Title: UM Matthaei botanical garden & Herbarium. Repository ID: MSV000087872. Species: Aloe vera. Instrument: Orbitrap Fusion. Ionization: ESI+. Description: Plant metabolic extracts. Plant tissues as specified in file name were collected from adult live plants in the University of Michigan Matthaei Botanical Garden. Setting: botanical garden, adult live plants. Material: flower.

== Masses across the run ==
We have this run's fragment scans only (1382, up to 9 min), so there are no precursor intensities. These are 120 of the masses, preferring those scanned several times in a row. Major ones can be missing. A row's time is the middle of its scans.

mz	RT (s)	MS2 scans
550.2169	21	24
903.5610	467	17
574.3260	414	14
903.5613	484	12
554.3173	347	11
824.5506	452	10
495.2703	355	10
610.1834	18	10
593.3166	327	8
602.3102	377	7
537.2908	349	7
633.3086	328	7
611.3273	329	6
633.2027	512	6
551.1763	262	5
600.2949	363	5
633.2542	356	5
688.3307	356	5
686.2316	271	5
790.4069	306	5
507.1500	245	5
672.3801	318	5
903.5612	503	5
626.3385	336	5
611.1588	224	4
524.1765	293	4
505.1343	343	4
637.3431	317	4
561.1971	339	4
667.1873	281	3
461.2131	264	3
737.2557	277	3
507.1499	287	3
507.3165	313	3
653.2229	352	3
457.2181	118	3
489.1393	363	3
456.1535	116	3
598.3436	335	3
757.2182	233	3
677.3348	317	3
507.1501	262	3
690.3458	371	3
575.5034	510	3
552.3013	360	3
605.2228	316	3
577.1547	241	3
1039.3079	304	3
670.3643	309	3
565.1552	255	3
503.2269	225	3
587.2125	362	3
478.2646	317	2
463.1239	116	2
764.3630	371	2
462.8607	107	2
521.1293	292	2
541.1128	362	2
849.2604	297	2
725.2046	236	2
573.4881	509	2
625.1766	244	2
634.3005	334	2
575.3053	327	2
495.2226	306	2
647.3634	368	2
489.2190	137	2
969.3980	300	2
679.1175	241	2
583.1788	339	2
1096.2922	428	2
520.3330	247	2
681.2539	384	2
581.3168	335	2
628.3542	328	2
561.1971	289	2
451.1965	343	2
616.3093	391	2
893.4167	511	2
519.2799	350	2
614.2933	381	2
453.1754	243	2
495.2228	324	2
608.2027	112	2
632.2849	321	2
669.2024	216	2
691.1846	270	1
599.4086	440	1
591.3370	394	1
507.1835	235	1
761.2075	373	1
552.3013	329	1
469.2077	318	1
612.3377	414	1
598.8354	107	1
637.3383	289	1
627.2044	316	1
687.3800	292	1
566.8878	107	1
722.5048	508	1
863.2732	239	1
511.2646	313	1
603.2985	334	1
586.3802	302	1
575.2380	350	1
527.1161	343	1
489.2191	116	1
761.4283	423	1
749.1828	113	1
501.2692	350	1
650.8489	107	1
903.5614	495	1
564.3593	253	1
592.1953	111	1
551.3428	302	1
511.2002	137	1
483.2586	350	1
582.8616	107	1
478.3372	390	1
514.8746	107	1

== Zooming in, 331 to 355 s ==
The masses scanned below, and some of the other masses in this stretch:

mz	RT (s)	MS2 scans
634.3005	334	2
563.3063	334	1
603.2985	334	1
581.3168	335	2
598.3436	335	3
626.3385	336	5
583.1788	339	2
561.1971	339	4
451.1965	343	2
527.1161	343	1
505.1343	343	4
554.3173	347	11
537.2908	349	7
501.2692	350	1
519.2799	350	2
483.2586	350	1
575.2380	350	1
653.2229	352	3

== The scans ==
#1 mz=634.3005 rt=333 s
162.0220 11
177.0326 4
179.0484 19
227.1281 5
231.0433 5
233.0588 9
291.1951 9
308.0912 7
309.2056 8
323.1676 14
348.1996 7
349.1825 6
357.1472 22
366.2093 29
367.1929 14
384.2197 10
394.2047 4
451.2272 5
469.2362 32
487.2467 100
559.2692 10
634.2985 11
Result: Ion C28H48N3O11S+, likely [M+H]+ of C28H47N3O11S; structure open. Likely class: Carboxylic acids and derivatives.
Annotated peaks:
  162.0220 = C5H8NO3S+
  177.0326 = C5H9N2O3S+
  227.1281 = C12H19O4+
  291.1951 = C18H27O3+
  309.2056 = C18H29O4+
  323.1676 = C18H27O3S+
  348.1996 = C20H30NO2S+
  349.1825 = C20H29O3S+
  357.1472 = C16H25N2O5S+
  366.2093 = C20H32NO3S+
  384.2197 = C20H34NO4S+
  394.2047 = C21H32NO4S+
  559.2692 = C26H43N2O9S+ (loss of C2H5NO2)
  634.2985 = C28H48N3O11S+ precursor

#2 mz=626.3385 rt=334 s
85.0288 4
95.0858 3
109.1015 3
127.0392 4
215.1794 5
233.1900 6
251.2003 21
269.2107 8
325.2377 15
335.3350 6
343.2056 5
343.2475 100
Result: Formula candidates: C28H52NO14+ 0.79. Top candidate: [M+NH4]+ of C28H48O14. Assuming C28H52NO14+: fragment formulas: 343.2475 C19H35O5+, 343.2056 C25H27O+, 325.2377 C19H33O4+, 269.2107 C16H29O3+, 251.2003 C16H27O2+, 233.1900 C16H25O+, 215.1794 C16H23+, 127.0392 C6H7O3+. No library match.

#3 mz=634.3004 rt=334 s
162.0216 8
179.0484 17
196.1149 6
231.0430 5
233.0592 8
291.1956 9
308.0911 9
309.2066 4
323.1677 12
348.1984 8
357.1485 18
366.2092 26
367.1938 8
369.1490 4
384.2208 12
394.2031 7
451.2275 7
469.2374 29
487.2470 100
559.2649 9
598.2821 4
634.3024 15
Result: Ion C28H48N3O11S+, likely [M+H]+ of C28H47N3O11S; structure open. Likely class: Carboxylic acids and derivatives.
Annotated peaks:
  162.0216 = C5H8NO3S+
  196.1149 = C11H18NS+
  291.1956 = C18H27O3+
  309.2066 = C18H29O4+
  323.1677 = C18H27O3S+
  348.1984 = C20H30NO2S+
  357.1485 = C16H25N2O5S+
  366.2092 = C20H32NO3S+
  367.1938 = C20H31O4S+
  384.2208 = C20H34NO4S+
  487.2470 = C23H39N2O7S+
  634.3024 = C28H48N3O11S+ precursor

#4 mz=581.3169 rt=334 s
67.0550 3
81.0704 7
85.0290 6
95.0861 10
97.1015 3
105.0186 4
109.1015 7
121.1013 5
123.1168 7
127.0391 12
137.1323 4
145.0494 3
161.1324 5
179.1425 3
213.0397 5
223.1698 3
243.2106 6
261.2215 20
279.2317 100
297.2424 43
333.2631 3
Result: Ion C27H49O13+, likely [M+H]+ of C27H48O13; structure open.
Annotated peaks:
  81.0704 = C6H9+
  85.0290 = C4H5O2+
  95.0861 = C7H11+
  105.0186 = C3H5O4+
  109.1015 = C8H13+
  121.1013 = C9H13+
  123.1168 = C9H15+
  127.0391 = C6H7O3+
  137.1323 = C10H17+
  161.1324 = C12H17+
  213.0397 = C9H9O6+
  243.2106 = C18H27+
  261.2215 = C18H29O+
  279.2317 = C18H31O2+
  297.2424 = C18H33O3+

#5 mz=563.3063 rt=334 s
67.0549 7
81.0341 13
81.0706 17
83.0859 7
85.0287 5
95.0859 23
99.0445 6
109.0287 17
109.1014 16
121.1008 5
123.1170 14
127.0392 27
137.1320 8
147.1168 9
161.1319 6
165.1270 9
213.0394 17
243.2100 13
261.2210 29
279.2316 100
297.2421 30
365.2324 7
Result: Elutes with scan 4, and the two masses fit one molecule, C27H48O13, as [M+H]+ there and [M+H-H2O]+ here. The ion is then C27H47O12+.
Annotated peaks:
  67.0549 = C5H7+
  81.0341 = C5H5O+
  81.0706 = C6H9+
  83.0859 = C6H11+
  85.0287 = C4H5O2+
  95.0859 = C7H11+
  99.0445 = C5H7O2+
  109.0287 = C6H5O2+
  109.1014 = C8H13+
  121.1008 = C9H13+
  123.1170 = C9H15+
  127.0392 = C6H7O3+
  137.1320 = C10H17+
  147.1168 = C11H15+
  161.1319 = C12H17+
  165.1270 = C11H17O+
  213.0394 = C9H9O6+
  243.2100 = C18H27+
  261.2210 = C18H29O+
  279.2316 = C18H31O2+
  297.2421 = C18H33O3+
  365.2324 = C21H33O5+

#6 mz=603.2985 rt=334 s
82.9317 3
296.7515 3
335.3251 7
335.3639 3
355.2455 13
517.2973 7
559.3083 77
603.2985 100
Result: Comes out with scan 4, and together they fit one molecule, C27H48O13, as [M+H]+ there and [M+Na]+ here. That would make the ion C27H48NaO13+.
Annotated peaks:
  355.2455 = C18H36NaO5+
  517.2973 = C24H46NaO10+ (loss of C3H2O3)
  559.3083 = C26H48NaO11+ (loss of CO2)
  603.2985 = C27H48NaO13+ precursor

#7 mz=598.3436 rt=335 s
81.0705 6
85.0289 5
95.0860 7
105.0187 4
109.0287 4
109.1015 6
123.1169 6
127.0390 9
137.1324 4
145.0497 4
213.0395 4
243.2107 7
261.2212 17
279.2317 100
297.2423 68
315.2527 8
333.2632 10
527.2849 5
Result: Elutes with scan 4, and the two masses fit one molecule, C27H48O13, as [M+H]+ there and [M+NH4]+ here. So this ion is probably C27H52NO13+.
Annotated peaks:
  81.0705 = C6H9+
  85.0289 = C4H5O2+
  95.0860 = C7H11+
  105.0187 = C3H5O4+
  109.1015 = C8H13+
  123.1169 = C9H15+
  127.0390 = C6H7O3+
  137.1324 = C10H17+
  213.0395 = C9H9O6+
  243.2107 = C18H27+
  261.2212 = C18H29O+
  279.2317 = C18H31O2+
  297.2423 = C18H33O3+
  315.2527 = C18H35O4+
  333.2632 = C18H37O5+
  527.2849 = C27H43O10+

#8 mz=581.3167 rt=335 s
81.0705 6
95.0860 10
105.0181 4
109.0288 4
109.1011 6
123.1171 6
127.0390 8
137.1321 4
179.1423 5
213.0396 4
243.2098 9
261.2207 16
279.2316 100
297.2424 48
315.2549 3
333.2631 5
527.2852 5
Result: Ion C27H49O13+, likely [M+H]+ of C27H48O13; structure open.
Annotated peaks:
  81.0705 = C6H9+
  95.0860 = C7H11+
  105.0181 = C3H5O4+
  109.1011 = C8H13+
  123.1171 = C9H15+
  127.0390 = C6H7O3+
  179.1423 = C12H19O+
  213.0396 = C9H9O6+
  243.2098 = C18H27+
  261.2207 = C18H29O+
  279.2316 = C18H31O2+
  297.2424 = C18H33O3+
  333.2631 = C18H37O5+
  527.2852 = C27H43O10+ (loss of 3 H2O)

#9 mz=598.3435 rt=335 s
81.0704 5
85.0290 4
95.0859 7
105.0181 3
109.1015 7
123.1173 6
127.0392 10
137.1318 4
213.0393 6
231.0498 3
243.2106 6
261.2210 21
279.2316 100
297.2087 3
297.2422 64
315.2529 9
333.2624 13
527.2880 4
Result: Elutes with scan 4, and together they fit one molecule, C27H48O13, as [M+H]+ there and [M+NH4]+ here. The ion is then C27H52NO13+.
Annotated peaks:
  81.0704 = C6H9+
  85.0290 = C4H5O2+
  95.0859 = C7H11+
  109.1015 = C8H13+
  123.1173 = C9H15+
  127.0392 = C6H7O3+
  213.0393 = C9H9O6+
  243.2106 = C18H27+
  261.2210 = C18H29O+
  279.2316 = C18H31O2+
  297.2422 = C18H33O3+
  315.2529 = C18H35O4+
  333.2624 = C18H37O5+

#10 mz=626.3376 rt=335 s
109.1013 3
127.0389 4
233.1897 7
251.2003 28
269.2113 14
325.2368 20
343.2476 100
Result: Formula candidates: C28H52NO14+ 0.84. Top candidate: [M+NH4]+ of C28H48O14. Assuming C28H52NO14+: fragments: 343.2476 C19H35O5+, 325.2368 C19H33O4+, 269.2113 C16H29O3+, 251.2003 C16H27O2+, 233.1897 C16H25O+, 127.0389 C6H7O3+. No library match.

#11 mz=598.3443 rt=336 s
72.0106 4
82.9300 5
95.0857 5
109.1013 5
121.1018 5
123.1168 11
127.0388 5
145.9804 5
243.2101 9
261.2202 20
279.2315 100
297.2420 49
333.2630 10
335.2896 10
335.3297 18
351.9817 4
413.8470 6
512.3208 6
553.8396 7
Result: Appears at about the same time as scan 4, and together they fit one molecule, C27H48O13, as [M+H]+ there and [M+NH4]+ here. That would make the ion C27H52NO13+.
Annotated peaks:
  95.0857 = C7H11+
  109.1013 = C8H13+
  121.1018 = C9H13+
  123.1168 = C9H15+
  127.0388 = C6H7O3+
  243.2101 = C18H27+
  261.2202 = C18H29O+
  279.2315 = C18H31O2+
  297.2420 = C18H33O3+
  333.2630 = C18H37O5+
  335.3297 = C23H43O+

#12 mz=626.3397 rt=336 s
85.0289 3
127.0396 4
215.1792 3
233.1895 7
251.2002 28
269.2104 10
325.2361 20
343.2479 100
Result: Formula candidates: C28H52NO14+ 0.55. Top candidate: [M+NH4]+ of C28H48O14. Assuming C28H52NO14+: assigned product ions: 343.2479 C19H35O5+, 325.2361 C19H33O4+, 269.2104 C16H29O3+, 251.2002 C16H27O2+, 233.1895 C16H25O+. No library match.

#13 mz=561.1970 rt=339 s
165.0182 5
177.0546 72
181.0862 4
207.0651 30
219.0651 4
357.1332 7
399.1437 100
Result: The ion is C28H33O12+.
Annotated peaks:
  165.0182 = C8H5O4+
  177.0546 = C10H9O3+
  207.0651 = C11H11O4+
  357.1332 = C20H21O6+
  399.1437 = C22H23O7+

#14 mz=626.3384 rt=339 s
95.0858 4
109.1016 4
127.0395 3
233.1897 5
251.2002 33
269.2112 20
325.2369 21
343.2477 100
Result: Formula candidates: C28H52NO14+ 0.86. Top candidate: [M+NH4]+ of C28H48O14. Assuming C28H52NO14+: assigned product ions: 343.2477 C19H35O5+, 325.2369 C19H33O4+, 269.2112 C16H29O3+, 251.2002 C16H27O2+, 233.1897 C16H25O+. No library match.

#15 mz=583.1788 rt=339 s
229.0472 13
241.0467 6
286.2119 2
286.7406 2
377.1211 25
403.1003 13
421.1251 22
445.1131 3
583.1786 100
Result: Ion C28H32NaO12+, likely [M+Na]+ of C28H32O12; structure open.
Annotated peaks:
  229.0472 = C11H10NaO4+
  241.0467 = C12H10NaO4+
  377.1211 = C17H22NaO8+
  403.1003 = C18H20NaO9+
  421.1251 = C22H22NaO7+
  583.1786 = C28H32NaO12+ precursor

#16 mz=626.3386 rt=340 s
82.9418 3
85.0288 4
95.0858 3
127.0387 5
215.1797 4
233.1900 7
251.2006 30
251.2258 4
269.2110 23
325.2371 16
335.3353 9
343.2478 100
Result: Formula candidates: C28H52NO14+ 0.80. Top candidate: [M+NH4]+ of C28H48O14. Assuming C28H52NO14+: assigned ions: 343.2478 C19H35O5+, 325.2371 C19H33O4+, 269.2110 C16H29O3+, 251.2006 C16H27O2+, 233.1900 C16H25O+, 127.0387 C6H7O3+, 85.0288 C4H5O2+. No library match.

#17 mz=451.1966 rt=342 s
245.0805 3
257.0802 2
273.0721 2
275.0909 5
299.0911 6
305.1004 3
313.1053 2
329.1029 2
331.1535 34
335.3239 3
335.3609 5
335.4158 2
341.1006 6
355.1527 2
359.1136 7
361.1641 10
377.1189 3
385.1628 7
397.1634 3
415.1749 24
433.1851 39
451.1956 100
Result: Ion C23H31O9+, likely [M+H]+ of C23H30O9; structure open.
Structure candidates for C23H30O9 [M+H]+, most likely first:
  CCCCOc1cc(C)c2c(=O)cc(CC(C)=O)oc2c1C1OC(CO)C(O)C(O)C1O 0.35
  something else 0.65
Annotated peaks:
  245.0805 = C14H13O4+
  257.0802 = C15H13O4+
  275.0909 = C15H15O5+
  331.1535 = C19H23O5+
  355.1527 = C21H23O5+
  361.1641 = C20H25O6+ (loss of C3H6O3)
  397.1634 = C23H25O6+ (loss of 3 H2O)
  415.1749 = C23H27O7+ (loss of 2 H2O)
  433.1851 = C23H29O8+ (loss of H2O)
  451.1956 = C23H31O9+ precursor

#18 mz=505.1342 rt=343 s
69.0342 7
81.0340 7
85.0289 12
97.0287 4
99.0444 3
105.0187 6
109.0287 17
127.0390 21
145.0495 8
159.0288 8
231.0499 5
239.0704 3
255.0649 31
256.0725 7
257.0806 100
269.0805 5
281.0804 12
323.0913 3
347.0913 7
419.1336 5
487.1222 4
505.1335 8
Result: Ion C24H25O12+, likely [M+H]+ of C24H24O12; structure open.
Annotated peaks:
  69.0342 = C4H5O+
  81.0340 = C5H5O+
  85.0289 = C4H5O2+
  105.0187 = C3H5O4+
  109.0287 = C6H5O2+
  127.0390 = C6H7O3+
  145.0495 = C6H9O4+
  159.0288 = C6H7O5+
  231.0499 = C9H11O7+
  255.0649 = C15H11O4+
  257.0806 = C15H13O4+
  269.0805 = C16H13O4+
  281.0804 = C17H13O4+
  347.0913 = C21H15O5+
  419.1336 = C21H23O9+ (loss of C3H2O3)
  487.1222 = C24H23O11+ (loss of H2O)
  505.1335 = C24H25O12+ precursor

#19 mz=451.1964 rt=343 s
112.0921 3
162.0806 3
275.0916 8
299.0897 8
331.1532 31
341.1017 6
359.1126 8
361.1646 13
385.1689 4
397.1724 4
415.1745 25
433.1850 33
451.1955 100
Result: Ion C23H31O9+, likely [M+H]+ of C23H30O9; structure open.
Structure candidates for C23H30O9 [M+H]+, most likely first:
  CCCCOc1cc(C)c2c(=O)cc(CC(C)=O)oc2c1C1OC(CO)C(O)C(O)C1O 0.35
  something else 0.65
Annotated peaks:
  275.0916 = C15H15O5+
  331.1532 = C19H23O5+
  361.1646 = C20H25O6+ (loss of C3H6O3)
  415.1745 = C23H27O7+ (loss of 2 H2O)
  433.1850 = C23H29O8+ (loss of H2O)
  451.1955 = C23H31O9+ precursor

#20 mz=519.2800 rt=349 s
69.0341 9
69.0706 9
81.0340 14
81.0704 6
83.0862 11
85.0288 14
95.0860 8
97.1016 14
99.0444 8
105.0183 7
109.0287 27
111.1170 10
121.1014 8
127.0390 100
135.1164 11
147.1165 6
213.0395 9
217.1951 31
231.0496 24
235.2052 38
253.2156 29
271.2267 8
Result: Ion C25H43O11+, likely [M+H]+ of C25H42O11; structure open.
Annotated peaks:
  69.0341 = C4H5O+
  69.0706 = C5H9+
  81.0340 = C5H5O+
  81.0704 = C6H9+
  83.0862 = C6H11+
  85.0288 = C4H5O2+
  95.0860 = C7H11+
  97.1016 = C7H13+
  99.0444 = C5H7O2+
  105.0183 = C3H5O4+
  109.0287 = C6H5O2+
  111.1170 = C8H15+
  121.1014 = C9H13+
  127.0390 = C6H7O3+
  135.1164 = C10H15+
  147.1165 = C11H15+
  213.0395 = C9H9O6+
  217.1951 = C16H25+
  231.0496 = C9H11O7+
  235.2052 = C16H27O+
  253.2156 = C16H29O2+
  271.2267 = C16H31O3+

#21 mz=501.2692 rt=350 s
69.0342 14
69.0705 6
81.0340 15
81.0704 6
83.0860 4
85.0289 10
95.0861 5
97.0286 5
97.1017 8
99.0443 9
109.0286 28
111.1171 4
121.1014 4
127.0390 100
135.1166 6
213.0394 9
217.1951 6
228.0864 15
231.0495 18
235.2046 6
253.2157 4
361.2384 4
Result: Elutes with scan 20, and together they fit one molecule, C25H42O11, as [M+H]+ there and [M+H-H2O]+ here. That would make the ion C25H41O10+.
Annotated peaks:
  69.0342 = C4H5O+
  69.0705 = C5H9+
  81.0340 = C5H5O+
  81.0704 = C6H9+
  83.0860 = C6H11+
  85.0289 = C4H5O2+
  95.0861 = C7H11+
  97.0286 = C5H5O2+
  97.1017 = C7H13+
  99.0443 = C5H7O2+
  109.0286 = C6H5O2+
  127.0390 = C6H7O3+
  135.1166 = C10H15+
  213.0394 = C9H9O6+
  217.1951 = C16H25+
  231.0495 = C9H11O7+
  235.2046 = C16H27O+

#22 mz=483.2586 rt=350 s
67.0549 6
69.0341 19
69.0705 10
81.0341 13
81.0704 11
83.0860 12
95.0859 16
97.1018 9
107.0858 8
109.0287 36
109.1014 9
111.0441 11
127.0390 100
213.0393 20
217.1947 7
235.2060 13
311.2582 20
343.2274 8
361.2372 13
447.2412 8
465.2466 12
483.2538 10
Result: Comes out with scan 20, and the two masses fit one molecule, C25H42O11, as [M+H]+ there and [M+H-2H2O]+ here. The ion is then C25H39O9+.
Annotated peaks:
  67.0549 = C5H7+
  69.0341 = C4H5O+
  69.0705 = C5H9+
  81.0341 = C5H5O+
  81.0704 = C6H9+
  83.0860 = C6H11+
  95.0859 = C7H11+
  97.1018 = C7H13+
  107.0858 = C8H11+
  109.0287 = C6H5O2+
  109.1014 = C8H13+
  111.0441 = C6H7O2+
  127.0390 = C6H7O3+
  213.0393 = C9H9O6+
  217.1947 = C16H25+
  235.2060 = C16H27O+
  311.2582 = C19H35O3+
  343.2274 = C22H31O3+
  361.2372 = C22H33O4+
  465.2466 = C25H37O8+ (loss of H2O)
  483.2538 = C25H39O9+ precursor

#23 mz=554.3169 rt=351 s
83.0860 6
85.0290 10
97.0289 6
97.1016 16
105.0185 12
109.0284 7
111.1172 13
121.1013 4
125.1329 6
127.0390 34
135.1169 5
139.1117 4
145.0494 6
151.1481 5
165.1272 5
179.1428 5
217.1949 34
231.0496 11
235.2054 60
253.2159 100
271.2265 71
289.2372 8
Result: Ion C25H48NO12+, likely [M+NH4]+ of C25H44O12; structure open.
Annotated peaks:
  83.0860 = C6H11+
  85.0290 = C4H5O2+
  97.0289 = C5H5O2+
  97.1016 = C7H13+
  105.0185 = C3H5O4+
  109.0284 = C6H5O2+
  111.1172 = C8H15+
  121.1013 = C9H13+
  125.1329 = C9H17+
  127.0390 = C6H7O3+
  135.1169 = C10H15+
  139.1117 = C9H15O+
  145.0494 = C6H9O4+
  151.1481 = C11H19+
  165.1272 = C11H17O+
  179.1428 = C12H19O+
  217.1949 = C16H25+
  231.0496 = C9H11O7+
  235.2054 = C16H27O+
  253.2159 = C16H29O2+
  271.2265 = C16H31O3+
  289.2372 = C16H33O4+

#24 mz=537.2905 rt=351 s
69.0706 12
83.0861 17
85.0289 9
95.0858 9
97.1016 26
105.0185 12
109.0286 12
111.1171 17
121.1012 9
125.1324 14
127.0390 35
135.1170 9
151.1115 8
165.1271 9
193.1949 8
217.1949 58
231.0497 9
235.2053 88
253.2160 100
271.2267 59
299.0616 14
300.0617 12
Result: Appears at about the same time as scan 23, and together they fit one molecule, C25H44O12, as [M+NH4]+ there and [M+H]+ here. That would make the ion C25H45O12+.
Annotated peaks:
  69.0706 = C5H9+
  83.0861 = C6H11+
  85.0289 = C4H5O2+
  95.0858 = C7H11+
  97.1016 = C7H13+
  105.0185 = C3H5O4+
  109.0286 = C6H5O2+
  111.1171 = C8H15+
  121.1012 = C9H13+
  125.1324 = C9H17+
  127.0390 = C6H7O3+
  135.1170 = C10H15+
  151.1115 = C10H15O+
  165.1271 = C11H17O+
  193.1949 = C14H25+
  217.1949 = C16H25+
  231.0497 = C9H11O7+
  235.2053 = C16H27O+
  253.2160 = C16H29O2+
  271.2267 = C16H31O3+
  299.0616 = C9H15O11+

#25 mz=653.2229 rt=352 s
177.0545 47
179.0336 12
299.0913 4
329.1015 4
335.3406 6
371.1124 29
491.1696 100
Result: Ion C32H38NaO13+, likely [M+Na]+ of C32H38O13; structure open. A better scan would help confirm this.
Structure candidates for C32H38O13 [M+Na]+, most likely first:
  CC=C1C(OC2OC(CO)C(O)C(O)C2O)OC=C(C(=O)OCCc2ccc(O)cc2)C1CC(=O)Oc1ccc(CCO)cc1 0.05
  CC=C1C(OC2OC(CO)C(O)C(O)C2O)OC=C(C(=O)OCCc2ccc(O)cc2)C1CC(=O)OCCc1ccc(O)cc1 0.05
  something else 0.90
Annotated peaks:
  177.0545 = C10H9O3+
  179.0336 = C9H7O4+

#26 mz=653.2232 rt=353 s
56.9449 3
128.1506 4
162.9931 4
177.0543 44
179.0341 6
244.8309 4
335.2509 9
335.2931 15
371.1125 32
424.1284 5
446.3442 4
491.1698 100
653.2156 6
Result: Ion C32H38NaO13+, likely [M+Na]+ of C32H38O13; structure open. A better scan would help confirm this.
Structure candidates for C32H38O13 [M+Na]+, most likely first:
  CC=C1C(OC2OC(CO)C(O)C(O)C2O)OC=C(C(=O)OCCc2ccc(O)cc2)C1CC(=O)Oc1ccc(CCO)cc1 0.05
  CC=C1C(OC2OC(CO)C(O)C(O)C2O)OC=C(C(=O)OCCc2ccc(O)cc2)C1CC(=O)OCCc1ccc(O)cc1 0.05
  something else 0.90
Annotated peaks:
  177.0543 = C10H9O3+
  179.0341 = C9H7O4+
  371.1125 = C20H19O7+
  653.2156 = C32H38NaO13+ precursor

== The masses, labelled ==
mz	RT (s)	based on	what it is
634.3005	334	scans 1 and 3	probably C28H47N3O11S [M+H]+
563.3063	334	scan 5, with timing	probably [M+H-H2O]+ of the molecule that gives 581.3168 (C27H48O13)
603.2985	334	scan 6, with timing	probably [M+Na]+ of the molecule that gives 581.3168 (C27H48O13)
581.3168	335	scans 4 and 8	probably C27H48O13 [M+H]+
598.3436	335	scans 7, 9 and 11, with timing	probably [M+NH4]+ of the molecule that gives 581.3168 (C27H48O13)
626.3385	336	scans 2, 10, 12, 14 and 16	unknown
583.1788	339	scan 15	probably C28H32O12 [M+Na]+
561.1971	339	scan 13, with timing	probably [M+H]+ of the molecule that gives 583.1788 (C28H32O12)
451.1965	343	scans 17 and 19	probably C23H30O9 [M+H]+
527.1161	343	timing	probably [M+Na]+ of the molecule that gives 505.1343 (C24H24O12)
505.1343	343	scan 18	probably C24H24O12 [M+H]+
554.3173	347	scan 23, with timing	probably [M+NH4]+ of the molecule that gives 537.2908 (C25H44O12)
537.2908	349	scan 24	probably C25H44O12 [M+H]+
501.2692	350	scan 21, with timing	probably [M+H-2H2O]+ of the molecule that gives 537.2908 (C25H44O12)
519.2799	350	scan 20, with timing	probably [M+H-H2O]+ of the molecule that gives 537.2908 (C25H44O12)
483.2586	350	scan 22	tentatively C25H39O9+
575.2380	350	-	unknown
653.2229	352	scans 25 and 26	probably C32H38O13 [M+Na]+

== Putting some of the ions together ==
- At 335 s, 4 masses probably come from one molecule, C27H48O13: 581.3168 [M+H]+, 603.2985 [M+Na]+, 598.3436 [M+NH4]+ and 563.3063 [M+H-H2O]+.
- At 339 s, 2 masses probably come from one molecule, C28H32O12: 583.1788 [M+Na]+ and 561.1971 [M+H]+.
- At 343 s, 2 masses probably come from one molecule, C24H24O12: 505.1343 [M+H]+ and 527.1161 [M+Na]+.
- At 349 s, 4 masses probably come from one molecule, C25H44O12: 537.2908 [M+H]+, 554.3173 [M+NH4]+, 519.2799 [M+H-H2O]+ and 501.2692 [M+H-2H2O]+.